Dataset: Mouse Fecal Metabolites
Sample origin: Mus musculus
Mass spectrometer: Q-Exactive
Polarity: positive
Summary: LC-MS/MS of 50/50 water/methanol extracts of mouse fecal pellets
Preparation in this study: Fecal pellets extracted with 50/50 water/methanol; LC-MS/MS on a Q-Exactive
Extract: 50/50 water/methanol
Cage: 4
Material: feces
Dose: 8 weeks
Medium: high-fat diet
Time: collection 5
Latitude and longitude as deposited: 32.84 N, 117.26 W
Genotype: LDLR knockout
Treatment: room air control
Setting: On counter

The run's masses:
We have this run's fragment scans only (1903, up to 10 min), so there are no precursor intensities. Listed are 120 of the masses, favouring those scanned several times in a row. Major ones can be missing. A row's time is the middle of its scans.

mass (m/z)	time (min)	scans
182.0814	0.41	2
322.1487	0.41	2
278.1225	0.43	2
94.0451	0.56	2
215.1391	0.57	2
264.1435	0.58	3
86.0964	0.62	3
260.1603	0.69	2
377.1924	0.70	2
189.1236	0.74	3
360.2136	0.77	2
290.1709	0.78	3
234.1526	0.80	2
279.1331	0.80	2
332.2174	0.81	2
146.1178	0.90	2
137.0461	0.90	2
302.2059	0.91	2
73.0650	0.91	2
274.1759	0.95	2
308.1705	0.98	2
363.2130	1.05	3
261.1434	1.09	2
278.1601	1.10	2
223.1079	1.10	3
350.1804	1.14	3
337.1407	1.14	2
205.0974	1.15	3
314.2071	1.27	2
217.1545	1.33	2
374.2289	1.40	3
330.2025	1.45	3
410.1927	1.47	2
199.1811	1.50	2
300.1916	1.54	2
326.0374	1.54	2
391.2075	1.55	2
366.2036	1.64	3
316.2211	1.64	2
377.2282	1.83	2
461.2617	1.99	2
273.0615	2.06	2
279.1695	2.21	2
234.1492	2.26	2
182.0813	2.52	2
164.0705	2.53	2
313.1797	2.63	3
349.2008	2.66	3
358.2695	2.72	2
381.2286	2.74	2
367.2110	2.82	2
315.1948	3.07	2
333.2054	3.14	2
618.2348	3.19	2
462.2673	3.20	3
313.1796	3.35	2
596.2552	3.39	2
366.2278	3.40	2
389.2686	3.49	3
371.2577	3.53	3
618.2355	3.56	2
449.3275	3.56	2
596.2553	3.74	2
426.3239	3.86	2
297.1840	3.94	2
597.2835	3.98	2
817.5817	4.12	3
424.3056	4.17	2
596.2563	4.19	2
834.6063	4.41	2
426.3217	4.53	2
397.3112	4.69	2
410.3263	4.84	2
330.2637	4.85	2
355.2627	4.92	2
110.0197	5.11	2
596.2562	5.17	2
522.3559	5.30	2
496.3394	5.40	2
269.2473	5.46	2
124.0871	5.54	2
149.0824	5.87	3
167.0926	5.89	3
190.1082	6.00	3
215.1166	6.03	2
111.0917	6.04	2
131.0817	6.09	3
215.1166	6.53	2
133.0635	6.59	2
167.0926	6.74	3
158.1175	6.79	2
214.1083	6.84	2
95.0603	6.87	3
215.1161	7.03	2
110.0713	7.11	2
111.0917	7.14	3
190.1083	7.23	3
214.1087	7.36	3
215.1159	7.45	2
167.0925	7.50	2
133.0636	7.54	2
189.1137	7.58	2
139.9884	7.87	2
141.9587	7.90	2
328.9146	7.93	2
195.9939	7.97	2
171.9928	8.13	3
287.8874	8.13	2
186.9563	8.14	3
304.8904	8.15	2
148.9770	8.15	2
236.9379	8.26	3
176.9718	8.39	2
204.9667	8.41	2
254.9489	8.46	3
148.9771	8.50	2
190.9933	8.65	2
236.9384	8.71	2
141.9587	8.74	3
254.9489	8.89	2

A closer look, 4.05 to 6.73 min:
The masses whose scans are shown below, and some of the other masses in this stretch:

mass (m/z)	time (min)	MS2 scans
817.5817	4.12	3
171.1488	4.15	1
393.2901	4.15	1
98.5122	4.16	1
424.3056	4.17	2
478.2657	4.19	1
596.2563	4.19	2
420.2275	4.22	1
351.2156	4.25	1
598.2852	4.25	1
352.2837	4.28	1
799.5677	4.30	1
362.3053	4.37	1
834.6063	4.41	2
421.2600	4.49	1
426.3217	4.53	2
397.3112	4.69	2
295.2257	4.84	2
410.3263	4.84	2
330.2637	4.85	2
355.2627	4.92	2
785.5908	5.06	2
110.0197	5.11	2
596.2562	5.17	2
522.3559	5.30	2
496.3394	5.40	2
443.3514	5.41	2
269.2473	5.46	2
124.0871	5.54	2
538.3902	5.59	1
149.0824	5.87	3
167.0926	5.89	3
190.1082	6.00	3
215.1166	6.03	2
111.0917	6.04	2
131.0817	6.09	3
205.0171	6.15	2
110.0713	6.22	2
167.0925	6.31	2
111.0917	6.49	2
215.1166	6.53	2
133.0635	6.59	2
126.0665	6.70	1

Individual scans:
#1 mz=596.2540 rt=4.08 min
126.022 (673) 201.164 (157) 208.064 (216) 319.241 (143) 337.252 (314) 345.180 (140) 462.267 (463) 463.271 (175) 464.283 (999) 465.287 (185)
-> Tentatively 3-Sulfocholyltaurine, CC(CCC(=O)NCCS(=O)(=O)O)C1CCC2C3C(O)CC4CC(OS(=O)(=O)O)CCC4(C)C3CC(O)C12C or a related isomer (C26H45NO10S2, [M+H]+). Class: Steroids and steroid derivatives.
Structure candidates for C26H45NO10S2 [M+H]+, most likely first: 3-Sulfocholyltaurine, CC(CCC(=O)NCCS(=O)(=O)O)C1CCC2C3C(O)CC4CC(OS(=O)(=O)O)CCC4(C)C3CC(O)C12C, p=17%; CC(CCC(=O)NCCS(=O)(=O)O)C1CCC2C3C(OS(=O)(=O)O)CC4CC(O)CCC4(C)C3CC(O)C12C, p=9%; CC(CCC(=O)NCCS(=O)(=O)O)C1CCC2C3C(OS(=O)(=O)O)C(O)C4CC(O)CCC4(C)C3CCC12C, p=5%; none of these, p=69%
Fragment ions: 126.022 = C2H8NO3S+; 201.164 = C15H21+; 208.064 = C7H14NO4S+; 319.241 = C24H31+; 337.252 = C24H33O+

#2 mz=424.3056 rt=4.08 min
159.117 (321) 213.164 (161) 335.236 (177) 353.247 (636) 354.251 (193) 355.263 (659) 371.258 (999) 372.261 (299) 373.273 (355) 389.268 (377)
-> [M+NH4]+ of C24H38O5; probably 3-alpha-7-beta-12-keto, CC(CCC(=O)O)C1CCC2C3C(O)CC4CC(O)CCC4(C)C3CC(=O)C12C or a near isomer. Class: Steroids and steroid derivatives.
Structure candidates for C24H38O5 [M+NH4]+, most likely first: 3-alpha-7-beta-12-keto, CC(CCC(=O)O)C1CCC2C3C(O)CC4CC(O)CCC4(C)C3CC(=O)C12C, p=16%; CC(CCC(=O)O)C1CCC2C3C(=O)C(O)C4CC(O)CCC4(C)C3CCC12C, p=10%; 3alpha,9alpha-Dihydroxy-11-oxo-5beta-cholan-24-oic Acid, CC(CCC(=O)O)C1CCC2C3CCC4CC(O)CCC4(C)C3(O)C(=O)CC12C, p=9%; CC(CCC(=O)O)C1CCC2C3OC(=O)CC4CC(O)CCC4(C)C3CCC12C, p=9%; CC(CCC(=O)O)C1CCC2C3C(O)CC4CC(O)CCC4(C)C3C(=O)CC12C, p=7%; none of these, p=49%
Fragment ions: 159.117 = C12H15+; 213.164 = C16H21+; 335.236 = C24H31O+; 353.247 = C24H33O2+; 371.258 = C24H35O3+; 389.268 = C24H37O4+

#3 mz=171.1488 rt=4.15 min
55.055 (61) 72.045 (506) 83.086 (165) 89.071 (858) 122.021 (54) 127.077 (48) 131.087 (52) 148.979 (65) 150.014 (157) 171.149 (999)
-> [M+H]+ of C9H18N2O; best candidate, uncertain: 3-Cyclohexyl-1,1-dimethylurea, CN(C)C(=O)NC1CCCCC1.
Structure candidates for C9H18N2O [M+H]+, most likely first: 3-Cyclohexyl-1,1-dimethylurea, CN(C)C(=O)NC1CCCCC1, p=62%; none of these, p=38%
Fragment ions: 55.055 = C4H7+; 72.045 = C3H6NO+; 83.086 = C6H11+; 89.071 = C3H9N2O+; 171.149 = precursor

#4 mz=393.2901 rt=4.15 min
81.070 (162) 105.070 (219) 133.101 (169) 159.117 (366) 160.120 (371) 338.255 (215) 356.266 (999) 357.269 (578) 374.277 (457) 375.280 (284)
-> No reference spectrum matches. No formula scored well. Precursor loses H2O to 375.280, 2 H2O to 357.269. Fragments with one fitting formula: 159.117 C12H15+, 133.101 C10H13+, 105.070 C8H9+, 81.070 C6H9+.

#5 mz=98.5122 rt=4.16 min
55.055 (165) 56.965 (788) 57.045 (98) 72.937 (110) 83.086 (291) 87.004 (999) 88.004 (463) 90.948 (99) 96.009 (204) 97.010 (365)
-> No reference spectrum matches. No formula scored well.

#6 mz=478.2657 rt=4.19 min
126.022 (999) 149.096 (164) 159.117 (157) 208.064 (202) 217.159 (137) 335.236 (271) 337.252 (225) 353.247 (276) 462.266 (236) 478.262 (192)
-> The ion is C26H40NO5S+. Class: Steroids and steroid derivatives.
Structure candidates, most likely first: CC(CCC(=O)NCCS(=O)(=O)O)C1CCC2C3C=CC4CC(=O)CCC4(C)C3CC(O)C12C as [M+H-H2O]+ (in silico), p=7%; CC(CCC(=O)NCCS(=O)(=O)O)C1CCC2=C3CCC4CC(=O)CCC4(C)C3C=CC21C as [M+H]+ (in silico), p=4%; none of these, p=89%
Fragment ions: 126.022 = C2H8NO3S+; 149.096 = C10H13O+; 159.117 = C12H15+; 208.064 = C7H14NO4S+; 217.159 = C15H21O+; 335.236 = C24H31O+; 337.252 = C24H33O+; 353.247 = C24H33O2+; 478.262 = precursor

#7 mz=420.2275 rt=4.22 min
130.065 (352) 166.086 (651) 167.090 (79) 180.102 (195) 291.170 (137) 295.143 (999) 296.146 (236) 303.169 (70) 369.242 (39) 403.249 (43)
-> Ion C25H30N3O3+, likely [M+H]+ of C25H29N3O3; structure open.
Fragment ions: 130.065 = C9H8N+; 166.086 = C9H12NO2+; 180.102 = C10H14NO2+; 291.170 = C16H23N2O3+; 295.143 = C18H19N2O2+; 303.169 = C17H23N2O3+

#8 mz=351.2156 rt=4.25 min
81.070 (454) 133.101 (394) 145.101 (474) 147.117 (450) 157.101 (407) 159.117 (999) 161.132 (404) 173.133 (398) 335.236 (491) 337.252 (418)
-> Ion C20H31O5+, likely [M+H]+ of C20H30O5; structure open.
Fragment ions: 81.070 = C6H9+; 133.101 = C10H13+; 145.101 = C11H13+; 147.117 = C11H15+; 157.101 = C12H13+; 159.117 = C12H15+; 161.132 = C12H17+; 173.133 = C13H17+

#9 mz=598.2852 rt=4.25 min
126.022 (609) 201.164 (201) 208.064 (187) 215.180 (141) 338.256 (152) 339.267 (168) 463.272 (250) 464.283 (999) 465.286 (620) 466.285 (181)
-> [M+NH4]+ of C26H45NO9S2; best candidate, uncertain: Taurochenodeoxycholic acid 3-sulfate, CC(CCC(=O)NCCS(=O)(=O)O)C1CCC2C3C(O)CC4CC(OS(=O)(=O)O)CCC4(C)C3CCC12C. What was isolated is the M+1 isotope of that ion.

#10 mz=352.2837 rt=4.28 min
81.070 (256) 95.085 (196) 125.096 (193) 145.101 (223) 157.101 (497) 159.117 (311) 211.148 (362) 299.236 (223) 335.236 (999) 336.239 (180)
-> Ion C21H38NO3+, likely [M+NH4]+ of C21H34O3; structure open. Class: Steroids and steroid derivatives.
Structure candidates for C21H34O3 [M+NH4]+, most likely first: CC(=O)C1CCC2C3CC(O)C4CC(O)CCC4(C)C3CCC12C, p=34%; 5alpha-pregnan-3alpha,11beta-diol-20-one, CC(=O)C1CCC2C3CCC4CC(O)CCC4(C)C3C(O)CC12C, p=24%; CC(=O)C1(O)CCC2C3CCC4CC(O)CCC4(C)C3CCC21C, p=7%; 3alpha,12alpha-Dihydroxy-5beta-pregnan-20-one, CC(=O)C1CCC2C3CCC4CC(O)CCC4(C)C3CC(O)C12C, p=6%; CCC1C(=O)CC2C3CCC4CC(O)C(O)CC4(C)C3CCC12C, p=3%; none of these, p=26%
Fragment ions: 81.070 = C6H9+; 95.085 = C7H11+; 125.096 = C8H13O+; 145.101 = C11H13+; 157.101 = C12H13+; 159.117 = C12H15+; 299.236 = C21H31O+

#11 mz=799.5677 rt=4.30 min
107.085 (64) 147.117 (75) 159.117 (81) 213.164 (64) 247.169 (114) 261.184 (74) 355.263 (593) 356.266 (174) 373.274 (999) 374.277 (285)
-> Tentative composition C48H79O9+. Another ion of the same compound would help confirm this.
Fragment ions: 107.085 = C8H11+; 147.117 = C11H15+; 159.117 = C12H15+; 213.164 = C16H21+; 247.169 = C16H23O2+; 261.184 = C17H25O2+; 355.263 = C24H35O2+; 373.274 = C24H37O3+

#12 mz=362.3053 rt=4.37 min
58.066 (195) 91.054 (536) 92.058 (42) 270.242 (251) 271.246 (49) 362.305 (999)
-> [M]+ of C23H40NO2; probably C[N+](C)(CCCCCCCCCCCCCC(=O)O)Cc1ccccc1 or a near isomer. Class: Benzene and substituted derivatives.
Fragment ions: 58.066 = C3H8N+; 91.054 = C7H7+; 270.242 = C16H32NO2+; 362.305 = precursor

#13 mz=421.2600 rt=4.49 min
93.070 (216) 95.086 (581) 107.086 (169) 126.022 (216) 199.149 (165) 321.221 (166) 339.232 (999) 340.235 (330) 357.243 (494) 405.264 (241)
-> Ion C24H37O6+, likely [M+H]+ of C24H36O6; structure open. Class: Steroids and steroid derivatives.
Fragment ions: 93.070 = C7H9+; 95.086 = C7H11+; 107.086 = C8H11+; 199.149 = C15H19+; 321.221 = C23H29O+; 339.232 = C23H31O2+; 357.243 = C23H33O3+

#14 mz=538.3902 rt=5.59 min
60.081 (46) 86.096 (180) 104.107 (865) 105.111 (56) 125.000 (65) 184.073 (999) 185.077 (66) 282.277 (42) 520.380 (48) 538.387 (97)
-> A weak lead: LPC 19:0, C27H56NO7P, [M+H]+.
Fragment ions: 60.081 = C3H10N+; 86.096 = C5H12N+; 104.107 = C5H14NO+; 125.000 = C2H6O4P+; 184.073 = C5H15NO4P+; 282.277 = C18H36NO+; 520.380 = C27H55NO6P+; 538.387 = precursor

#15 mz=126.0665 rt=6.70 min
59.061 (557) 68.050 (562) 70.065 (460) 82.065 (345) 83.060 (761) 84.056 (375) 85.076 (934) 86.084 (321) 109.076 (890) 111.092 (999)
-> Ion C5H8N3O+, likely [M+H]+ of C5H7N3O; structure open.

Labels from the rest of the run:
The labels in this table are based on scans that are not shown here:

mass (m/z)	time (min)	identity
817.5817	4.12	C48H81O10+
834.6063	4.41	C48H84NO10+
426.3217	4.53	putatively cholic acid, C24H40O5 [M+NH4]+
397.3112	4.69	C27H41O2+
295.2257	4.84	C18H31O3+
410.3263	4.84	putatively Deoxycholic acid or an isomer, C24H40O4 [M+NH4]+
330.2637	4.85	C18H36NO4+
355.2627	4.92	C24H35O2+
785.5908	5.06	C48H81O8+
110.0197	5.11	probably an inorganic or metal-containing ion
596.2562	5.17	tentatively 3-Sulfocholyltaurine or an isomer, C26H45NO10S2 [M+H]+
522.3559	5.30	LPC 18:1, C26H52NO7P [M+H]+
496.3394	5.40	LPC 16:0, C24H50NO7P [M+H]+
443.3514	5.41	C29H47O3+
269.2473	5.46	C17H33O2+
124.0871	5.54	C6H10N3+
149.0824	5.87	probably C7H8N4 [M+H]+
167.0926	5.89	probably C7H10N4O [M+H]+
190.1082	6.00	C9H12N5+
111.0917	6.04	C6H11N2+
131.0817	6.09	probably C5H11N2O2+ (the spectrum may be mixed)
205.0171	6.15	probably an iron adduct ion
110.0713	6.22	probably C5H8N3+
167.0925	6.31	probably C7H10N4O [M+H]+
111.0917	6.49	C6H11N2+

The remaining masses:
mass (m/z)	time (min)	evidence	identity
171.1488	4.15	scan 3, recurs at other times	tentatively 3-Cyclohexyl-1,1-dimethylurea, C9H18N2O [M+H]+ (perhaps background, or a peak's tail)
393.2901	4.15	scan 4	not assigned
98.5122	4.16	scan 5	not assigned
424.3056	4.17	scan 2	likely 3-alpha-7-beta-12-keto or an isomer, C24H38O5 [M+NH4]+
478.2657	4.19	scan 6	C26H40NO5S+
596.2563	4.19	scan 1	tentatively 3-Sulfocholyltaurine or an isomer, C26H45NO10S2 [M+H]+
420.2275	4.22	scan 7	probably C25H29N3O3 [M+H]+
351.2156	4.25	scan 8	probably C20H30O5 [M+H]+
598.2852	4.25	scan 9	perhaps an isotope peak of C26H49N2O9S2+
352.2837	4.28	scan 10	probably C21H34O3 [M+NH4]+
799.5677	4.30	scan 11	tentatively C48H79O9+
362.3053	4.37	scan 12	likely C[N+](C)(CCCCCCCCCCCCCC(=O)O)Cc1ccccc1 or an isomer, C23H40NO2 [M]+
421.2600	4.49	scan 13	probably C24H36O6 [M+H]+
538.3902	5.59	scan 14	tentatively LPC 19:0, C27H56NO7P [M+H]+
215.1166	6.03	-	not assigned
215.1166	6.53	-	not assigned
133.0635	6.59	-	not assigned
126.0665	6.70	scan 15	probably C5H7N3O [M+H]+